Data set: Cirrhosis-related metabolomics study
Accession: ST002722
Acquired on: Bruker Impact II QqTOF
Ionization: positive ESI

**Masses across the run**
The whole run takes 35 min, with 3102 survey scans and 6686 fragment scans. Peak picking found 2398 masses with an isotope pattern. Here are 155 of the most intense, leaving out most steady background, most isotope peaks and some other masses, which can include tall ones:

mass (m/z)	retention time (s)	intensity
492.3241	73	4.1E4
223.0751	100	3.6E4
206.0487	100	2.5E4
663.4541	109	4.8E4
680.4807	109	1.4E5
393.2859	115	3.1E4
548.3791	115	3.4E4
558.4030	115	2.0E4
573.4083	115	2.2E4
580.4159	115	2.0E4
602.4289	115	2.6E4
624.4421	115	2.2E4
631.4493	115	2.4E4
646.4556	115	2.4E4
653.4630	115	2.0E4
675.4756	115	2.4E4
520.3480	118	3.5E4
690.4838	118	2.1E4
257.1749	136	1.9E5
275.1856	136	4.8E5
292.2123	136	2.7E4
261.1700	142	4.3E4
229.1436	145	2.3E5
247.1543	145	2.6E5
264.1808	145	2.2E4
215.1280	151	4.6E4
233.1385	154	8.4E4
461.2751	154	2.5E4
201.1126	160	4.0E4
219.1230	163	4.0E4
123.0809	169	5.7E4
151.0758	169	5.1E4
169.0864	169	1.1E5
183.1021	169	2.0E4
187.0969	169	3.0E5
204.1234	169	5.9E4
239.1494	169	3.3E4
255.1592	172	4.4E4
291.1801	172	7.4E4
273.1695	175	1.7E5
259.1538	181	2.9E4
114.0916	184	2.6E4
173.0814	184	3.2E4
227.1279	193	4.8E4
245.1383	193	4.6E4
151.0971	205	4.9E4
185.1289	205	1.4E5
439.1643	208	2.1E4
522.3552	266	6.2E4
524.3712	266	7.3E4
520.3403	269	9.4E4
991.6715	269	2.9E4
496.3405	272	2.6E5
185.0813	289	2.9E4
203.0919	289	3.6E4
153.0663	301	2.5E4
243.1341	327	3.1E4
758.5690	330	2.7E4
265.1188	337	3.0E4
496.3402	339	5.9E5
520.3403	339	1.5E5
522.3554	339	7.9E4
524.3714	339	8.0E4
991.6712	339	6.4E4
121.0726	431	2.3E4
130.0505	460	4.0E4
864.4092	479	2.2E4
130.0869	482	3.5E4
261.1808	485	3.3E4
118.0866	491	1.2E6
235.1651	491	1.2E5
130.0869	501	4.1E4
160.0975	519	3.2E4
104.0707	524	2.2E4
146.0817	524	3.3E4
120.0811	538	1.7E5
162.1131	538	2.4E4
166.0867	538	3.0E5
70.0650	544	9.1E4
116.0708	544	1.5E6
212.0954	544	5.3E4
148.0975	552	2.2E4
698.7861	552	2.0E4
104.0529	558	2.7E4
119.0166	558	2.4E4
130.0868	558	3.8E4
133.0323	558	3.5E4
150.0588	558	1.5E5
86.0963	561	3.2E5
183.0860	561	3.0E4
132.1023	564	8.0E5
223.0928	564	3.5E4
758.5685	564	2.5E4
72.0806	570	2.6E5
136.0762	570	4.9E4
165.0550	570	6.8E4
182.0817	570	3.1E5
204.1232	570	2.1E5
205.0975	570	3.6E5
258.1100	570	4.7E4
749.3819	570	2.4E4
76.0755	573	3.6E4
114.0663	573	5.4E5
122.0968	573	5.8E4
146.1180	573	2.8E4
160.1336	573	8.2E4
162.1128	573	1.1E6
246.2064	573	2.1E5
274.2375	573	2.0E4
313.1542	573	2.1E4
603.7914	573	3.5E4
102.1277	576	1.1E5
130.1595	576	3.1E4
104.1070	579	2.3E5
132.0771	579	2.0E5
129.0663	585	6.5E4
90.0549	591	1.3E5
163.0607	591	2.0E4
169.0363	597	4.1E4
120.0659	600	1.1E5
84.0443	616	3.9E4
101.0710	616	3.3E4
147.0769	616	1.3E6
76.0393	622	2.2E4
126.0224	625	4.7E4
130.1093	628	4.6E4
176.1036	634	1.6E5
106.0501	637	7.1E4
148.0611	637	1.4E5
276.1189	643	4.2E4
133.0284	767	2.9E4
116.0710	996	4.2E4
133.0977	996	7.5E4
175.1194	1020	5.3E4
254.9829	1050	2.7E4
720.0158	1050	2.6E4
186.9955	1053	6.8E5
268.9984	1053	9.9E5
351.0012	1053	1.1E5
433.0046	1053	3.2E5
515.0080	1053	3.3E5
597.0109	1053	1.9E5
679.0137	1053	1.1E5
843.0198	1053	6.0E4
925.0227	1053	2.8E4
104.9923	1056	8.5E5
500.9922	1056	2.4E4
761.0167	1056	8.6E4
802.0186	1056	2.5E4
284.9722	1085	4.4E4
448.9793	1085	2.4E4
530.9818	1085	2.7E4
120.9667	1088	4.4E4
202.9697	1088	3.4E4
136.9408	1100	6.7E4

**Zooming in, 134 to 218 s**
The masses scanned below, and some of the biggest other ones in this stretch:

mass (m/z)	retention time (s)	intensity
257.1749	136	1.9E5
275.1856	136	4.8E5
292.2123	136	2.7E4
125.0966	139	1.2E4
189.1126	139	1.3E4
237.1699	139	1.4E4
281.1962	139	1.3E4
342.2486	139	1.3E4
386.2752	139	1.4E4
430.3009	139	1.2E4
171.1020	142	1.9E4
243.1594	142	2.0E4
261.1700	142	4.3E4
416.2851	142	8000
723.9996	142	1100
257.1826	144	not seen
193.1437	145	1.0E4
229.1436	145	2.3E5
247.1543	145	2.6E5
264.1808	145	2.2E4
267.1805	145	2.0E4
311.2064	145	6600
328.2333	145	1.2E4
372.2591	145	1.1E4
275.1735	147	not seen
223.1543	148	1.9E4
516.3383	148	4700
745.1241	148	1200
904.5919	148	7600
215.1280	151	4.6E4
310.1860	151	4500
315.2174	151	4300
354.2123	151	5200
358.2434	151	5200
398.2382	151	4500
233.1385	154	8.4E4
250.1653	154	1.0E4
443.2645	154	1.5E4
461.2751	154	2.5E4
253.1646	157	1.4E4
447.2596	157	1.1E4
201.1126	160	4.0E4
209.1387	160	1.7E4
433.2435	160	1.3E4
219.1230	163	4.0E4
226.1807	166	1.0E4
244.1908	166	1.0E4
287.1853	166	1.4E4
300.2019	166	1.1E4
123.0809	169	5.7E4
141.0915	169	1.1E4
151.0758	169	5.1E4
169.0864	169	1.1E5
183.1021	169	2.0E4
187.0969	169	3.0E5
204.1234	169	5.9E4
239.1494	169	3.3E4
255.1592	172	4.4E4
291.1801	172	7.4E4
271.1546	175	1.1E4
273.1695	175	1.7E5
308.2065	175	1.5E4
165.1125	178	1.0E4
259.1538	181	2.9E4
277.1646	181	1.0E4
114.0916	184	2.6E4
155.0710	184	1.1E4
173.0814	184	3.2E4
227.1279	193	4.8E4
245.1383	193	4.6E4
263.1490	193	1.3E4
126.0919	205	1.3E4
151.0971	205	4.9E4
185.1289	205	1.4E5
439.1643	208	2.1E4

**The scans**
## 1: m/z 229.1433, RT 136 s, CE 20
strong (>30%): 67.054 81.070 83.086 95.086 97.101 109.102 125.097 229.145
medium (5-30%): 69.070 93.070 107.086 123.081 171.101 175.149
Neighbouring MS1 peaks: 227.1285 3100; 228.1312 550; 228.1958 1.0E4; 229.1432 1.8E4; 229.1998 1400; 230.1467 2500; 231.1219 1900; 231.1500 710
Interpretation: Ion formula C12H21O4+; adduct and structure open.
Fragment ions: 67.054 C5H7+ loss of C7H14O4; 69.070 C5H9+ loss of C7H12O4; 81.070 C6H9+ loss of C6H12O4; 83.086 C6H11+ loss of C6H10O4; 93.070 C7H9+ loss of C5H12O4; 95.086 C7H11+ loss of C5H10O4; 97.101 C7H13+ loss of C5H8O4; 107.086 C8H11+ loss of C4H10O4; 109.102 C8H13+ loss of C4H8O4; 123.081 C8H11O+ loss of C4H10O3; 125.097 C8H13O+ loss of C4H8O3; 171.101 C9H15O3+ loss of C3H6O; 229.145 C12H21O4+ precursor
Structure candidates for C12H20O4 [M+H]+, most likely first: 2-methyl-1,4-dioxacyclotridecane-5,13-dione, CC1COC(=O)CCCCCCCC(=O)O1 0.11; 1,5-dioxacyclotetradecane-6,14-dione, O=C1CCCCCCCC(=O)OCCCO1 0.11; something else 0.78

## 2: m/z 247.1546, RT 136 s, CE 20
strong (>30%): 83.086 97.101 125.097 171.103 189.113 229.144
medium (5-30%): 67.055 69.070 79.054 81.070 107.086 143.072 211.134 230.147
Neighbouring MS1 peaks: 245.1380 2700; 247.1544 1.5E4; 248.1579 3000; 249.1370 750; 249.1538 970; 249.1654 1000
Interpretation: Likely formula C12H22O5 ([M+H]+, ion C12H23O5+).
Fragment ions: 67.055 C5H7+ loss of C7H16O5; 69.070 C5H9+ loss of C7H14O5; 79.054 C6H7+; 81.070 C6H9+ loss of C6H14O5; 83.086 C6H11+ loss of C6H12O5; 97.101 C7H13+ loss of C5H10O5; 107.086 C8H11+; 125.097 C8H13O+ loss of C4H10O4; 143.072 C7H11O3+ loss of C5H12O2; 171.103 C9H15O3+ loss of C3H8O2; 189.113 C9H17O4+ loss of C3H6O; 211.134 C12H19O3+ loss of 2 H2O; 229.144 C12H21O4+ loss of H2O
Structure candidates for C12H22O5 [M+H]+, most likely first: 9-(3-hydroxypropoxy)-9-oxononanoic acid, O=C(O)CCCCCCCC(=O)OCCCO 0.49; 9-(2-hydroxypropoxy)-9-oxononanoic acid, CC(O)COC(=O)CCCCCCCC(=O)O 0.15; 9-(1-hydroxypropan-2-yloxy)-9-oxononanoic acid, CC(CO)OC(=O)CCCCCCCC(=O)O 0.04; something else 0.32

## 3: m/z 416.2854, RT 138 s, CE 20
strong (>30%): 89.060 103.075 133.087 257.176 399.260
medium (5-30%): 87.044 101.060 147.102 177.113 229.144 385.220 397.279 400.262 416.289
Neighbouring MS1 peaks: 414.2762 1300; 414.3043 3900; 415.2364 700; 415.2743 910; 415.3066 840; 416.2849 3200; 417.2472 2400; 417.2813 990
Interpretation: Likely formula C18H38O9 ([M+NH4]+, ion C18H42NO9+).
Fragment ions: 87.044 C4H7O2+; 89.060 C4H9O2+; 101.060 C5H9O2+; 103.075 C5H11O2+; 133.087 C6H13O3+; 147.102 C7H15O3+; 177.113 C8H17O4+; 399.260 C18H39O9+ loss of NH3; 416.289 C18H42NO9+ precursor
Structure candidates for C18H38O9 [M+NH4]+, most likely first: COCCOCCOCCOCCOCCOCCOCCOCCOC 0.21; COCCOCCOCCOCCOCCOCCOCCOCCCO 0.09; something else 0.70

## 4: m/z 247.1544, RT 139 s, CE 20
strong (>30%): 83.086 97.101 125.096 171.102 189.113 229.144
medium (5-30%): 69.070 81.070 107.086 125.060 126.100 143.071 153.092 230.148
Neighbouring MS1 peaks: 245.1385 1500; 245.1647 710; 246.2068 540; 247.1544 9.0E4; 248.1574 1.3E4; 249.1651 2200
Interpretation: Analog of Azelaic acid (O=C(O)CCCCCCCC(=O)O); mass difference +58.0419, +C3H6O. Formula C12H22O5, [M+H]+. Treat the relationship as a lead only.
Fragment ions: 69.070 C5H9+ loss of C7H14O5; 81.070 C6H9+ loss of C6H14O5; 83.086 C6H11+ loss of C6H12O5; 97.101 C7H13+ loss of C5H10O5; 107.086 C8H11+; 125.096 C8H13O+ loss of C4H10O4; 143.071 C7H11O3+ loss of C5H12O2; 153.092 C9H13O2+; 171.102 C9H15O3+ loss of C3H8O2; 189.113 C9H17O4+ loss of C3H6O; 229.144 C12H21O4+ loss of H2O

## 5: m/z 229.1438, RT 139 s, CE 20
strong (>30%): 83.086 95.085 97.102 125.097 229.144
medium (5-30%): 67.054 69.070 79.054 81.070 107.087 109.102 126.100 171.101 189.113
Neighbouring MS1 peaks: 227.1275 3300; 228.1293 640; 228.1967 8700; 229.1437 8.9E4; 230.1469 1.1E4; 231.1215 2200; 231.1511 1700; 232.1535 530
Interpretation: Elutes with scan 2, and together they fit one molecule, C12H22O5, as [M+H]+ there and [M+H-H2O]+ here. So this ion is probably C12H21O4+.
Fragment ions: 67.054 C5H7+ loss of C7H14O4; 69.070 C5H9+ loss of C7H12O4; 79.054 C6H7+ loss of C6H14O4; 81.070 C6H9+ loss of C6H12O4; 83.086 C6H11+ loss of C6H10O4; 95.085 C7H11+ loss of C5H10O4; 97.102 C7H13+ loss of C5H8O4; 107.087 C8H11+ loss of C4H10O4; 109.102 C8H13+ loss of C4H8O4; 125.097 C8H13O+ loss of C4H8O3; 171.101 C9H15O3+ loss of C3H6O; 189.113 C9H17O4+ loss of C3H4; 229.144 C12H21O4+ precursor
Structure candidates for C12H20O4 [M+H]+, most likely first: 2-methyl-1,4-dioxacyclotridecane-5,13-dione, CC1COC(=O)CCCCCCCC(=O)O1 0.11; 1,5-dioxacyclotetradecane-6,14-dione, O=C1CCCCCCCC(=O)OCCCO1 0.11; something else 0.78

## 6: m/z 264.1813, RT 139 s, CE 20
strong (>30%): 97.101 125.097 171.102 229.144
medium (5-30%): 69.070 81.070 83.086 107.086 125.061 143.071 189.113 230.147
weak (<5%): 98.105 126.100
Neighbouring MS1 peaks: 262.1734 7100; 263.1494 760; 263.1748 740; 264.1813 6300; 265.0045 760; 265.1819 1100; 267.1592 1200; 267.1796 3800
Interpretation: Elutes with scan 2, and together they fit one molecule, C12H22O5, as [M+H]+ there and [M+NH4]+ here. [M+NH4]+ of C12H22O5; a weak lead is 9-(3-hydroxypropoxy)-9-oxononanoic acid, O=C(O)CCCCCCCC(=O)OCCCO or something close to it.
Fragment ions: 69.070 C5H9+ loss of C7H17NO5; 81.070 C6H9+; 83.086 C6H11+ loss of C6H15NO5; 97.101 C7H13+ loss of C5H13NO5; 107.086 C8H11+; 125.061 C7H9O2+; 125.097 C8H13O+; 143.071 C7H11O3+; 171.102 C9H15O3+; 189.113 C9H17O4+ loss of C3H9NO; 229.144 C12H21O4+ loss of H2O + NH3
Structure candidates for C12H22O5 [M+NH4]+, most likely first: 9-(3-hydroxypropoxy)-9-oxononanoic acid, O=C(O)CCCCCCCC(=O)OCCCO 0.31; 9-(2-hydroxypropoxy)-9-oxononanoic acid, CC(O)COC(=O)CCCCCCCC(=O)O 0.19; something else 0.50

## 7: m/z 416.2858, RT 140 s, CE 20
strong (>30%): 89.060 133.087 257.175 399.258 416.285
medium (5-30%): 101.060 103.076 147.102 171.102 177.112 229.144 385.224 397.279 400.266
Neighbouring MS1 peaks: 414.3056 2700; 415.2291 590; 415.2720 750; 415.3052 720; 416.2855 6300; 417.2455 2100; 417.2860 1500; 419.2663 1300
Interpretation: Likely formula C18H38O9 ([M+NH4]+, ion C18H42NO9+). Class: Organooxygen compounds.
Fragment ions: 89.060 C4H9O2+; 101.060 C5H9O2+; 103.076 C5H11O2+; 133.087 C6H13O3+; 147.102 C7H15O3+; 171.102 C9H15O3+; 177.112 C8H17O4+; 399.258 C18H39O9+ loss of NH3; 416.285 C18H42NO9+ precursor
Structure candidates for C18H38O9 [M+NH4]+, most likely first: COCCOCCOCCOCCOCCOCCOCCOCCOC 0.21; COCCOCCOCCOCCOCCOCCOCCOCCCO 0.09; something else 0.70

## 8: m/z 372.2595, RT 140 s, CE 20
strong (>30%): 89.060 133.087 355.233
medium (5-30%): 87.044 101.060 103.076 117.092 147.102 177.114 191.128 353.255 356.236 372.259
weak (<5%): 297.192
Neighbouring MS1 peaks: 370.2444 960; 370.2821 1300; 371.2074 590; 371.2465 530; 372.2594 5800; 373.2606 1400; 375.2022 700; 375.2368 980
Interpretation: Likely formula C16H34O8 ([M+NH4]+, ion C16H38NO8+). Class: Organooxygen compounds.
Fragment ions: 87.044 C4H7O2+; 89.060 C4H9O2+; 101.060 C5H9O2+; 103.076 C5H11O2+; 117.092 C6H13O2+; 133.087 C6H13O3+; 147.102 C7H15O3+; 177.114 C8H17O4+; 191.128 C9H19O4+; 297.192 C13H29O7+ loss of C3H9NO; 355.233 C16H35O8+ loss of NH3; 372.259 C16H38NO8+ precursor

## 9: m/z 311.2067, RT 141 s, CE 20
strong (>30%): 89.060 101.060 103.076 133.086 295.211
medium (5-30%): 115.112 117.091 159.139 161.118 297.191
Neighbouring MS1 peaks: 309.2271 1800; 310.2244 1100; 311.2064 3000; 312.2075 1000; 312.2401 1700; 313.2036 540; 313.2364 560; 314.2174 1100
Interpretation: Likely formula C14H30O7 ([M+H]+, ion C14H31O7+).
Fragment ions: 89.060 C4H9O2+; 101.060 C5H9O2+; 103.076 C5H11O2+; 115.112 C7H15O+ loss of C7H16O6; 117.091 C6H13O2+ loss of C8H18O5; 133.086 C6H13O3+ loss of C8H18O4; 159.139 C9H19O2+ loss of C5H12O5; 161.118 C8H17O3+ loss of C6H14O4; 297.191 C13H29O7+ loss of CH2
Structure candidates for C14H30O7 [M+H]+, most likely first: COCCOCCOCCOCCOCCOCCOC 0.24; COCCOCCOCCCOCCOCCOCCO (in silico) 0.05; COCCOCCOCCOCCCOCCOCCO 0.04; CCOCCOCCOCCOCCOCCOCCO 0.03; something else 0.64

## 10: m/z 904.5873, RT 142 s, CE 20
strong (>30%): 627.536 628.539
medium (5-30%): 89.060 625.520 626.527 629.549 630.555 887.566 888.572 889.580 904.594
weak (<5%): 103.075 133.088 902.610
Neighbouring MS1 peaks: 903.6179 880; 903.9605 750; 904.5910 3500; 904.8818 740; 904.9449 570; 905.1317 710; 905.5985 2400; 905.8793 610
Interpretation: Ion formula C47H87NO13P+; adduct and structure open.
Fragment ions: 627.536 C41H71O4+; 887.566 C47H84O13P+ loss of NH3; 904.594 C47H87NO13P+ precursor

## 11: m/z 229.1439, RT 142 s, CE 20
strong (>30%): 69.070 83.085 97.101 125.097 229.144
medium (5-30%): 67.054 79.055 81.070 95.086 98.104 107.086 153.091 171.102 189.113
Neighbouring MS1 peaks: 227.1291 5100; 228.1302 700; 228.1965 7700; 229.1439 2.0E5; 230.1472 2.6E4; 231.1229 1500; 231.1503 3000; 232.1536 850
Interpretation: Appears at about the same time as scan 6, and together they fit one molecule, C12H22O5, as [M+NH4]+ there and [M+H-H2O]+ here. So this ion is probably C12H21O4+.
Fragment ions: 67.054 C5H7+ loss of C7H14O4; 69.070 C5H9+ loss of C7H12O4; 79.055 C6H7+ loss of C6H14O4; 81.070 C6H9+ loss of C6H12O4; 83.085 C6H11+ loss of C6H10O4; 95.086 C7H11+ loss of C5H10O4; 97.101 C7H13+ loss of C5H8O4; 107.086 C8H11+ loss of C4H10O4; 125.097 C8H13O+ loss of C4H8O3; 153.091 C9H13O2+ loss of C3H8O2; 171.102 C9H15O3+ loss of C3H6O; 189.113 C9H17O4+ loss of C3H4; 229.144 C12H21O4+ precursor

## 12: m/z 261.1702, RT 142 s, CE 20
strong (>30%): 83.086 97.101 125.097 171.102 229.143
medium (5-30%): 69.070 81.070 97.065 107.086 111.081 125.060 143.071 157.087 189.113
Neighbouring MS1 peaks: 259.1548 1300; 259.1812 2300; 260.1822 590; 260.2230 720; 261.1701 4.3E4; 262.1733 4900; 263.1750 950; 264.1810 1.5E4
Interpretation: Likely formula C13H24O5 ([M+H]+, ion C13H25O5+).
Fragment ions: 69.070 C5H9+ loss of C8H16O5; 81.070 C6H9+ loss of C7H16O5; 83.086 C6H11+ loss of C7H14O5; 97.065 C6H9O+ loss of C7H16O4; 97.101 C7H13+ loss of C6H12O5; 107.086 C8H11+; 111.081 C7H11O+ loss of C6H14O4; 125.060 C7H9O2+; 125.097 C8H13O+ loss of C5H12O4; 143.071 C7H11O3+ loss of C6H14O2; 157.087 C8H13O3+ loss of C5H12O2; 171.102 C9H15O3+ loss of C4H10O2; 189.113 C9H17O4+ loss of C4H8O; 229.143 C12H21O4+ loss of CH4O
Structure candidates for C13H24O5 [M+H]+, most likely first: 9-(4-hydroxybutoxy)-9-oxononanoic acid, O=C(O)CCCCCCCC(=O)OCCCCO 0.19; COCCCOC(=O)CCCCCCCC(=O)O (in silico) 0.11; 9-(3-hydroxybutoxy)-9-oxononanoic acid, CC(O)CCOC(=O)CCCCCCCC(=O)O 0.04; something else 0.66

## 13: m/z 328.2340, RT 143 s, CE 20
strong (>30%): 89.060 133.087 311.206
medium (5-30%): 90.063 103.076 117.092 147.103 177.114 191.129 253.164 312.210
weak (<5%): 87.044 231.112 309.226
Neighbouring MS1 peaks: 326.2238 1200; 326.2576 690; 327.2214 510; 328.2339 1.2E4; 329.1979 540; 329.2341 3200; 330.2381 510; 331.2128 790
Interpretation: Comes out with scan 9, and together they fit one molecule, C14H30O7, as [M+H]+ there and [M+NH4]+ here. So this ion is probably C14H34NO7+.
Fragment ions: 87.044 C4H7O2+; 89.060 C4H9O2+; 103.076 C5H11O2+; 117.092 C6H13O2+; 133.087 C6H13O3+; 147.103 C7H15O3+; 177.114 C8H17O4+; 253.164 C11H25O6+ loss of C3H9NO; 311.206 C14H31O7+ loss of NH3
Structure candidates for C14H30O7 [M+NH4]+, most likely first: OCCCOCCOCCOCCOCCOCCCO 0.10; OCCCOCCCOCCOCCOCCOCCO (in silico) 0.05; CC(O)COC(C)COCCOCCOCCOCCO (in silico) 0.04; something else 0.81

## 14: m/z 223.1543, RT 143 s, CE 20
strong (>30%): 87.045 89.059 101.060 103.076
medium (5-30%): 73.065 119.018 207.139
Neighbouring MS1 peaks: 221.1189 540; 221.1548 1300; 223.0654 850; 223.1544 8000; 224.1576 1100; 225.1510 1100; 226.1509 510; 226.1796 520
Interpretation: Likely formula C10H22O5 ([M+H]+, ion C10H23O5+).
Fragment ions: 73.065 C4H9O+ loss of C6H14O4; 87.045 C4H7O2+; 89.059 C4H9O2+ loss of C6H14O3; 101.060 C5H9O2+; 103.076 C5H11O2+ loss of C5H12O3

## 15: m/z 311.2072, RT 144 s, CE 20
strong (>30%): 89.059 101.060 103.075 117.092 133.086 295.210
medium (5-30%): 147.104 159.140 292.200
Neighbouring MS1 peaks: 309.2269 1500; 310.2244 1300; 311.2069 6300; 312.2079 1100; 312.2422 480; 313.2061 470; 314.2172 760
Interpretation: Likely formula C14H30O7 ([M+H]+, ion C14H31O7+).
Fragment ions: 89.059 C4H9O2+; 101.060 C5H9O2+; 103.075 C5H11O2+; 117.092 C6H13O2+ loss of C8H18O5; 133.086 C6H13O3+ loss of C8H18O4; 159.140 C9H19O2+ loss of C5H12O5
Structure candidates for C14H30O7 [M+H]+, most likely first: COCCOCCOCCOCCOCCOCCOC 0.24; COCCOCCOCCCOCCOCCOCCO (in silico) 0.05; COCCOCCOCCOCCCOCCOCCO 0.04; CCOCCOCCOCCOCCOCCOCCO 0.03; something else 0.64

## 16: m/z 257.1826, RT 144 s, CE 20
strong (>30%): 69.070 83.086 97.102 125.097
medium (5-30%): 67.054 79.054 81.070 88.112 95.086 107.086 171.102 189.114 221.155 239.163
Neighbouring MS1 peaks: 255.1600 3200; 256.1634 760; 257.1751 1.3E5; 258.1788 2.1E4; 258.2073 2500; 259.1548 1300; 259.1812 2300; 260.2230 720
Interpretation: By mass alone: 88.112 C5H14N+.

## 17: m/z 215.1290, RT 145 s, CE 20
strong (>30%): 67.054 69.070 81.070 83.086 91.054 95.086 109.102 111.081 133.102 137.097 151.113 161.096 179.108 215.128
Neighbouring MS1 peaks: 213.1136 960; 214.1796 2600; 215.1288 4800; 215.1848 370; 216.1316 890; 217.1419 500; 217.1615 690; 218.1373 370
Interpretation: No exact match. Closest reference: Dodecanedioic acid, O=C(O)CCCCCCCCCCC(=O)O ([M+H]+ 231.1591), shifted by -16.0313 (-CH4). That gives C11H18O4 ([M+H]+). The link is tentative.
Fragment ions: 67.054 C5H7+ loss of C6H12O4; 69.070 C5H9+ loss of C6H10O4; 81.070 C6H9+ loss of C5H10O4; 83.086 C6H11+ loss of C5H8O4; 91.054 C7H7+; 95.086 C7H11+ loss of C4H8O4; 109.102 C8H13+ loss of C3H6O4; 111.081 C7H11O+ loss of C4H8O3; 133.102 C10H13+; 151.113 C10H15O+ loss of CH2O2 + H2O; 161.096 C11H13O+ loss of 3 H2O; 179.108 C11H15O2+ loss of 2 H2O; 215.128 C11H19O4+ precursor

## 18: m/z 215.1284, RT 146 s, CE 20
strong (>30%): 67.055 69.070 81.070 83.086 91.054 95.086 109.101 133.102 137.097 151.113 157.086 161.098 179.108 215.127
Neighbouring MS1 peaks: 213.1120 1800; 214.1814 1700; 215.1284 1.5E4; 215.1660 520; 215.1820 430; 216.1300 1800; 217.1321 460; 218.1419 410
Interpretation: Likely formula C11H18O4 ([M+H]+, ion C11H19O4+).
Fragment ions: 67.055 C5H7+ loss of C6H12O4; 69.070 C5H9+ loss of C6H10O4; 81.070 C6H9+ loss of C5H10O4; 83.086 C6H11+ loss of C5H8O4; 91.054 C7H7+; 95.086 C7H11+ loss of C4H8O4; 109.101 C8H13+ loss of C3H6O4; 133.102 C10H13+; 137.097 C9H13O+ loss of C2H6O3; 151.113 C10H15O+ loss of CH2O2 + H2O; 157.086 C8H13O3+ loss of C3H6O; 161.098 C11H13O+ loss of 3 H2O; 179.108 C11H15O2+ loss of 2 H2O; 215.127 C11H19O4+ precursor

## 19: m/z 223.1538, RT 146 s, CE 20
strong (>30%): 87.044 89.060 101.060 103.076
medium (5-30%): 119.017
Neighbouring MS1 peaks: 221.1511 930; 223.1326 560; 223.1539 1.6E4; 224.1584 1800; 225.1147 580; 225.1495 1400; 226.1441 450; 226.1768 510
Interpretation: Likely formula C10H22O5 ([M+H]+, ion C10H23O5+).
Fragment ions: 87.044 C4H7O2+; 89.060 C4H9O2+ loss of C6H14O3; 101.060 C5H9O2+; 103.076 C5H11O2+ loss of C5H12O3
Structure candidates for C10H22O5 [M+H]+, most likely first: Tetraglyme, COCCOCCOCCOCCOC 0.13; something else 0.87

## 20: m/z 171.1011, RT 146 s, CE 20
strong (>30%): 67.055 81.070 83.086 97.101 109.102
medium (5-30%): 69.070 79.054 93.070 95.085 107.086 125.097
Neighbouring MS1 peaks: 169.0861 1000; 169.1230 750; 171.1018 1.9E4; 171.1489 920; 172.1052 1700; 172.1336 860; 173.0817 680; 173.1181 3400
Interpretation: Appears at about the same time as scan 6, which has this ion among its fragments, so it may be a piece broken off in the ion source. Going by this scan only: Ion formula C9H15O3+; adduct and structure open.
Fragment ions: 67.055 C5H7+ loss of C4H8O3; 69.070 C5H9+ loss of C4H6O3; 79.054 C6H7+ loss of C3H8O3; 81.070 C6H9+ loss of C3H6O3; 83.086 C6H11+ loss of C3H4O3; 93.070 C7H9+ loss of C2H6O3; 95.085 C7H11+ loss of C2H4O3; 97.101 C7H13+ loss of C2H2O3; 107.086 C8H11+ loss of CH2O2 + H2O; 109.102 C8H13+ loss of CH2O3; 125.097 C8H13O+ loss of CH2O2

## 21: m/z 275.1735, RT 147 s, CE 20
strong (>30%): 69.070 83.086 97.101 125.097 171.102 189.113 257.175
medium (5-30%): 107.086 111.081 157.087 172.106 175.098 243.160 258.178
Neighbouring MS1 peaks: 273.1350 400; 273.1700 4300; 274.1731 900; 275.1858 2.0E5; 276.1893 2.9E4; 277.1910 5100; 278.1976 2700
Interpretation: By mass alone: 107.086 C8H11+, 97.101 C7H13+, 83.086 C6H11+, 69.070 C5H9+.

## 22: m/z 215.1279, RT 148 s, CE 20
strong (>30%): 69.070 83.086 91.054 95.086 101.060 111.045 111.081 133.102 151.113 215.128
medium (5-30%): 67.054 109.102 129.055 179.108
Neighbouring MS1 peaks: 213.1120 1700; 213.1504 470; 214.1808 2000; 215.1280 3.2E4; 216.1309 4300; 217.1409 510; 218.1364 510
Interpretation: Tentative composition C11H19O4+.
Fragment ions: 67.054 C5H7+ loss of C6H12O4; 69.070 C5H9+ loss of C6H10O4; 83.086 C6H11+ loss of C5H8O4; 91.054 C7H7+; 95.086 C7H11+ loss of C4H8O4; 101.060 C5H9O2+ loss of C6H10O2; 109.102 C8H13+ loss of C3H6O4; 111.045 C6H7O2+ loss of C5H12O2; 111.081 C7H11O+ loss of C4H8O3; 129.055 C6H9O3+ loss of C5H10O; 133.102 C10H13+; 151.113 C10H15O+ loss of CH2O2 + H2O; 179.108 C11H15O2+ loss of 2 H2O; 215.128 C11H19O4+ precursor

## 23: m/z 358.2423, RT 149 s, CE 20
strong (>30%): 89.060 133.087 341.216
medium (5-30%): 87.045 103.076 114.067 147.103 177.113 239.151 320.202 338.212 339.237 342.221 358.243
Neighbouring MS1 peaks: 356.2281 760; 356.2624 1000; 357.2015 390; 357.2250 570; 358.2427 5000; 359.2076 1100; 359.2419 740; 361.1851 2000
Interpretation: Likely formula C15H32O8 ([M+NH4]+, ion C15H36NO8+).
Fragment ions: 87.045 C4H7O2+; 89.060 C4H9O2+; 103.076 C5H11O2+; 133.087 C6H13O3+; 147.103 C7H15O3+; 177.113 C8H17O4+; 239.151 C10H23O6+ loss of C5H13NO2; 341.216 C15H33O8+ loss of NH3; 358.243 C15H36NO8+ precursor

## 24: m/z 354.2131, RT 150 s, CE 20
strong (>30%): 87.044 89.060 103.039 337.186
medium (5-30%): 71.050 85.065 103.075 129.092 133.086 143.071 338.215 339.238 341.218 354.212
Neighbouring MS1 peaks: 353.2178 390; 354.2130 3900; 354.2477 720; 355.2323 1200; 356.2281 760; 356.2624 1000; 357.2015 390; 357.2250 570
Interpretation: [M+NH4]+ of C15H28O8; best candidate, uncertain: C=CCOCCOCCOCCOCCOCCOCC(=O)O.
Fragment ions: 71.050 C4H7O+; 85.065 C5H9O+; 87.044 C4H7O2+; 89.060 C4H9O2+; 103.039 C4H7O3+; 103.075 C5H11O2+; 129.092 C7H13O2+; 133.086 C6H13O3+; 143.071 C7H11O3+; 337.186 C15H29O8+ loss of NH3; 354.212 C15H32NO8+ precursor
Structure candidates for C15H28O8 [M+NH4]+, most likely first: C=CCOCCOCCOCCOCCOCCOCC(=O)O 0.60; something else 0.40

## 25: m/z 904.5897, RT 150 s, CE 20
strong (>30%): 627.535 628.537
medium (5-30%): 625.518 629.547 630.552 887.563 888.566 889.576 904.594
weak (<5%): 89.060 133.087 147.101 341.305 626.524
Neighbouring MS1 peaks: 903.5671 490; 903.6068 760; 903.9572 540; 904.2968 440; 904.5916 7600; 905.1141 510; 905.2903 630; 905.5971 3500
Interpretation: phosphatidylinositol; PI 38:4; C47H83O13P; [M+NH4]+.
Fragment ions: 627.535 C41H71O4+; 887.563 C47H84O13P+ loss of NH3; 888.566 C46H83NO13P+ loss of CH4; 904.594 C47H87NO13P+ precursor

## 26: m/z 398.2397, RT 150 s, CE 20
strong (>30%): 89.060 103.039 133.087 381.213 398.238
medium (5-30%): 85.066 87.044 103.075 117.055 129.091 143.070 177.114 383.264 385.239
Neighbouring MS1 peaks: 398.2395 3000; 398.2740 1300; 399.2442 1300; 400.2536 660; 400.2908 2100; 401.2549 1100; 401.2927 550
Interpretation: Losses from the precursor: NH3 to 381.213. By mass alone: 103.039 C4H7O3+, 89.060 C4H9O2+, 87.044 C4H7O2+. Often a marker: 89.060 (polyethylene glycol unit); isomers are possible.

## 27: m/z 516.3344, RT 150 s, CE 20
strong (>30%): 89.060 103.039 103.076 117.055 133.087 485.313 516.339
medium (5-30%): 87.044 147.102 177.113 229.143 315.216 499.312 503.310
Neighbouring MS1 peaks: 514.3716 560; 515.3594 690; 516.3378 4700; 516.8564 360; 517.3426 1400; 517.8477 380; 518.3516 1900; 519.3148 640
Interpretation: Likely formula C23H46O11 ([M+NH4]+, ion C23H50NO11+).
Fragment ions: 87.044 C4H7O2+; 89.060 C4H9O2+; 103.039 C4H7O3+; 103.076 C5H11O2+; 117.055 C5H9O3+; 133.087 C6H13O3+; 147.102 C7H15O3+; 177.113 C8H17O4+; 229.143 C12H21O4+; 499.312 C23H47O11+ loss of NH3; 516.339 C23H50NO11+ precursor
Structure candidates for C23H46O11 [M+NH4]+, most likely first: COCCOCCOCCOCCOCCOCCOCCOCCOCC(=O)OC(C)(C)C 0.11; CCCCOCCOCCOCCOCCOCCOCCOCCOCCOCC(=O)OC 0.08; CC(C)(C)OC(=O)CCOCCOCCOCCOCCOCCOCCOCCOCCO 0.07; something else 0.74

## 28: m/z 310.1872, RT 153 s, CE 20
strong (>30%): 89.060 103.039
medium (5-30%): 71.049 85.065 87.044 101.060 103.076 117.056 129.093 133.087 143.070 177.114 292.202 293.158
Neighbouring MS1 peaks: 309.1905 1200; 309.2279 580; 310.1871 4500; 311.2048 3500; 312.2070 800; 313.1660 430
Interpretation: Likely formula C13H24O7 ([M+NH4]+, ion C13H28NO7+).
Fragment ions: 71.049 C4H7O+; 85.065 C5H9O+; 87.044 C4H7O2+; 89.060 C4H9O2+; 101.060 C5H9O2+; 103.039 C4H7O3+; 103.076 C5H11O2+; 117.056 C5H9O3+ loss of C8H19NO4; 129.093 C7H13O2+ loss of C6H15NO5; 133.087 C6H13O3+ loss of C7H15NO4; 143.070 C7H11O3+; 177.114 C8H17O4+ loss of C5H11NO3; 293.158 C13H25O7+ loss of NH3
Structure candidates for C13H24O7 [M+NH4]+, most likely first: C=CCOCCOCCOCCOCCOCC(=O)O 0.51; C=CCOCCOCCOCCOCCOC(=O)CO (in silico) 0.03; something else 0.46

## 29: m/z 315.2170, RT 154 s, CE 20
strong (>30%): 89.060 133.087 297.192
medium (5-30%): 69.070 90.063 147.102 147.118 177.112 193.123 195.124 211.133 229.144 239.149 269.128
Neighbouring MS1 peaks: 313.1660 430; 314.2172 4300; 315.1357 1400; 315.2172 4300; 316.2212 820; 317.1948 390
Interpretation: By mass alone: 147.118 C11H15+, 89.060 C4H9O2+, 69.070 C5H9+. Often a marker: 89.060 (polyethylene glycol unit); isomers are possible.

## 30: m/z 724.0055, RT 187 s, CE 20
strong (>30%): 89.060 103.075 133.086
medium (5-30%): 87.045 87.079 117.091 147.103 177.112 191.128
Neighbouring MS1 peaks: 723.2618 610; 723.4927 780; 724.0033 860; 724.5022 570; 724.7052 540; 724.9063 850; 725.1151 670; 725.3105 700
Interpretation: By mass alone: 89.060 C4H9O2+, 87.045 C4H7O2+. Often a marker: 89.060 (polyethylene glycol unit); isomers are possible. The spectrum may be mixed.

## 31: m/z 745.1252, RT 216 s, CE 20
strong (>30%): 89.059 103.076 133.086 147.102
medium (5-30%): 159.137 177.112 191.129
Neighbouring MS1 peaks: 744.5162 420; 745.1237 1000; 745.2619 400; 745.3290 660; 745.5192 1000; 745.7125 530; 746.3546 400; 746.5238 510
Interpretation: By mass alone: 89.059 C4H9O2+. Often a marker: 89.059 (polyethylene glycol unit); isomers are possible. Formula candidates: C33H29O20+, score 0.25. The spectrum may be mixed.

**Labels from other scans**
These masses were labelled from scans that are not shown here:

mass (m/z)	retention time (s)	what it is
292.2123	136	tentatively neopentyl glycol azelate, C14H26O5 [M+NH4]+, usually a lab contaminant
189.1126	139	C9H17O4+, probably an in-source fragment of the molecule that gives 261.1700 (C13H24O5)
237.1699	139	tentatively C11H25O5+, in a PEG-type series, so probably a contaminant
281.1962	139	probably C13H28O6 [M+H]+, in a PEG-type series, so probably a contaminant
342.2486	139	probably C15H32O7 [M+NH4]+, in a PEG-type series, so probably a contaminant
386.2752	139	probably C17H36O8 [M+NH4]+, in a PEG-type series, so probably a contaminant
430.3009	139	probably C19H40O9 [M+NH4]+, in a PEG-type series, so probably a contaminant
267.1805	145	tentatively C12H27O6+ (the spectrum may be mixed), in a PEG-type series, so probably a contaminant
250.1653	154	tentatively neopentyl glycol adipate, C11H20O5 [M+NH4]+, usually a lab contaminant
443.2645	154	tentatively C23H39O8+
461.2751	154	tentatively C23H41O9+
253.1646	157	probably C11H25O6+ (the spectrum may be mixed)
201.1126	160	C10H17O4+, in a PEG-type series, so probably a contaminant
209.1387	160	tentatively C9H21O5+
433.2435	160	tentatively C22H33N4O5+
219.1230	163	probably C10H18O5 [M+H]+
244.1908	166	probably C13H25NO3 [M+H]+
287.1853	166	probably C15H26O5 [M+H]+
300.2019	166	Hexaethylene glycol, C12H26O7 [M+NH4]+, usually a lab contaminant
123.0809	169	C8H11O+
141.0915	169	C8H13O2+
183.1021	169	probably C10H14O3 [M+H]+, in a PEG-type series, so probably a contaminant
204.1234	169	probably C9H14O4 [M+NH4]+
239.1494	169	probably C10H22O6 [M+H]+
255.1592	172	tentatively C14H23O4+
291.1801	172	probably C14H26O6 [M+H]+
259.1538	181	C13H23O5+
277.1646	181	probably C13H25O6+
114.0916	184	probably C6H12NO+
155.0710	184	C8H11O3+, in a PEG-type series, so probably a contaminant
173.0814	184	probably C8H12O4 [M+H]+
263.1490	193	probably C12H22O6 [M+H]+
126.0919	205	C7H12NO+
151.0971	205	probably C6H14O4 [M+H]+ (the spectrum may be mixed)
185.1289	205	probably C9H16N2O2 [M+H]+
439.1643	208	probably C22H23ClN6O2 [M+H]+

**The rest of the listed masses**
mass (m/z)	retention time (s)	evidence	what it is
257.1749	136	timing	probably [M+H-H2O]+ of the molecule that gives 292.2123 (tentatively neopentyl glycol azelate), usually a lab contaminant
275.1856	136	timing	probably [M+H]+ of the molecule that gives 292.2123 (tentatively neopentyl glycol azelate), usually a lab contaminant
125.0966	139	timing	probably an in-source fragment of the molecule that gives 261.1700 (C13H24O5)
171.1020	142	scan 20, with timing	C9H15O3+, probably an in-source fragment of the molecule that gives 264.1808 (tentatively 9-(3-hydroxypropoxy)-9-oxononanoic acid or an isomer), usually a lab contaminant
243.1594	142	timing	probably [M+H-H2O]+ of the molecule that gives 261.1700 (C13H24O5)
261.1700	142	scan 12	probably C13H24O5 [M+H]+
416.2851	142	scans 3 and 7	probably C18H38O9 [M+NH4]+, in a PEG-type series, so probably a contaminant
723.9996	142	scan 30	unassigned
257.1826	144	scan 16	unassigned
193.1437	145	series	probably a PEG-type polymer or detergent, in a series with steps of C2H4O
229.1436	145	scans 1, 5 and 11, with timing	probably [M+H-H2O]+ of the molecule that gives 264.1808 (tentatively 9-(3-hydroxypropoxy)-9-oxononanoic acid or an isomer), usually a lab contaminant
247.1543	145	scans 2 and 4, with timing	probably [M+H]+ of the molecule that gives 264.1808 (tentatively 9-(3-hydroxypropoxy)-9-oxononanoic acid or an isomer), usually a lab contaminant
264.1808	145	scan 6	tentatively 9-(3-hydroxypropoxy)-9-oxononanoic acid or an isomer, C12H22O5 [M+NH4]+, usually a lab contaminant
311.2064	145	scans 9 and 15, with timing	probably [M+H]+ of the molecule that gives 328.2333 (C14H30O7), in a PEG-type series, so probably a contaminant
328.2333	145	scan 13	probably C14H30O7 [M+NH4]+, in a PEG-type series, so probably a contaminant
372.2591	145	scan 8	probably C16H34O8 [M+NH4]+, in a PEG-type series, so probably a contaminant
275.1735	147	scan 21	unassigned
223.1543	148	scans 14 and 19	probably C10H22O5 [M+H]+, in a PEG-type series, so probably a contaminant
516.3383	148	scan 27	probably C23H46O11 [M+NH4]+, in a PEG-type series, so probably a contaminant
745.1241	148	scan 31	unassigned
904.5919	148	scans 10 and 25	PI 38:4, C47H83O13P [M+NH4]+
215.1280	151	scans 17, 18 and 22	probably C11H18O4 [M+H]+
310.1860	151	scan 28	probably C13H24O7 [M+NH4]+, in a PEG-type series, so probably a contaminant
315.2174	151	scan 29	unassigned
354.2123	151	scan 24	tentatively C=CCOCCOCCOCCOCCOCCOCC(=O)O, C15H28O8 [M+NH4]+, usually a lab contaminant
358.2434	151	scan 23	probably C15H32O8 [M+NH4]+, in a PEG-type series, so probably a contaminant
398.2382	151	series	probably a PEG-type polymer or detergent, in a series with steps of C2H4O
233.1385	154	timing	probably [M+H]+ of the molecule that gives 250.1653 (tentatively neopentyl glycol adipate), usually a lab contaminant
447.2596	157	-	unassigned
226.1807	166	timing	probably [M+H-H2O]+ of the molecule that gives 244.1908 (C13H25NO3)
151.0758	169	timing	probably [M+H-2H2O]+ of the molecule that gives 204.1234 (C9H14O4)
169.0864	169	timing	probably [M+H-H2O]+ of the molecule that gives 204.1234 (C9H14O4)
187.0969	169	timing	probably [M+H]+ of the molecule that gives 204.1234 (C9H14O4)
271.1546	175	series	probably a PEG-type polymer or detergent, in a series with steps of C2H4O
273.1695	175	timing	probably [M+H-H2O]+ of the molecule that gives 291.1801 (C14H26O6)
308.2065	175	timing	probably [M+NH4]+ of the molecule that gives 291.1801 (C14H26O6)
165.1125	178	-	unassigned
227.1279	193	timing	probably [M+H-2H2O]+ of the molecule that gives 263.1490 (C12H22O6)
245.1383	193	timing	probably [M+H-H2O]+ of the molecule that gives 263.1490 (C12H22O6)

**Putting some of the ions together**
- At 136 s, 3 masses probably come from one molecule, tentatively neopentyl glycol azelate (C14H26O5), usually a lab contaminant: 292.2123 [M+NH4]+, 275.1856 [M+H]+ and 257.1749 [M+H-H2O]+.
- At 142 s, 4 masses probably come from one molecule, C13H24O5: 261.1700 [M+H]+, 243.1594 [M+H-H2O]+, 125.0966 fragment and 189.1126 fragment.
- At 145 s, 4 masses probably come from one molecule, tentatively 9-(3-hydroxypropoxy)-9-oxononanoic acid or an isomer (C12H22O5), usually a lab contaminant: 264.1808 [M+NH4]+, 247.1543 [M+H]+, 229.1436 [M+H-H2O]+ and 171.1020 fragment.
- At 145 s, 2 masses probably come from one molecule, C14H30O7, in a PEG-type series, so probably a contaminant: 328.2333 [M+NH4]+ and 311.2064 [M+H]+.
- At 154 s, 2 masses probably come from one molecule, tentatively neopentyl glycol adipate (C11H20O5), usually a lab contaminant: 250.1653 [M+NH4]+ and 233.1385 [M+H]+.
- At 166 s, 2 masses probably come from one molecule, C13H25NO3: 244.1908 [M+H]+ and 226.1807 [M+H-H2O]+.
- At 169 s, 4 masses probably come from one molecule, C9H14O4: 204.1234 [M+NH4]+, 187.0969 [M+H]+, 169.0864 [M+H-H2O]+ and 151.0758 [M+H-2H2O]+.
- At 172 s, 3 masses probably come from one molecule, C14H26O6: 291.1801 [M+H]+, 308.2065 [M+NH4]+ and 273.1695 [M+H-H2O]+.
- At 193 s, 3 masses probably come from one molecule, C12H22O6: 263.1490 [M+H]+, 245.1383 [M+H-H2O]+ and 227.1279 [M+H-2H2O]+.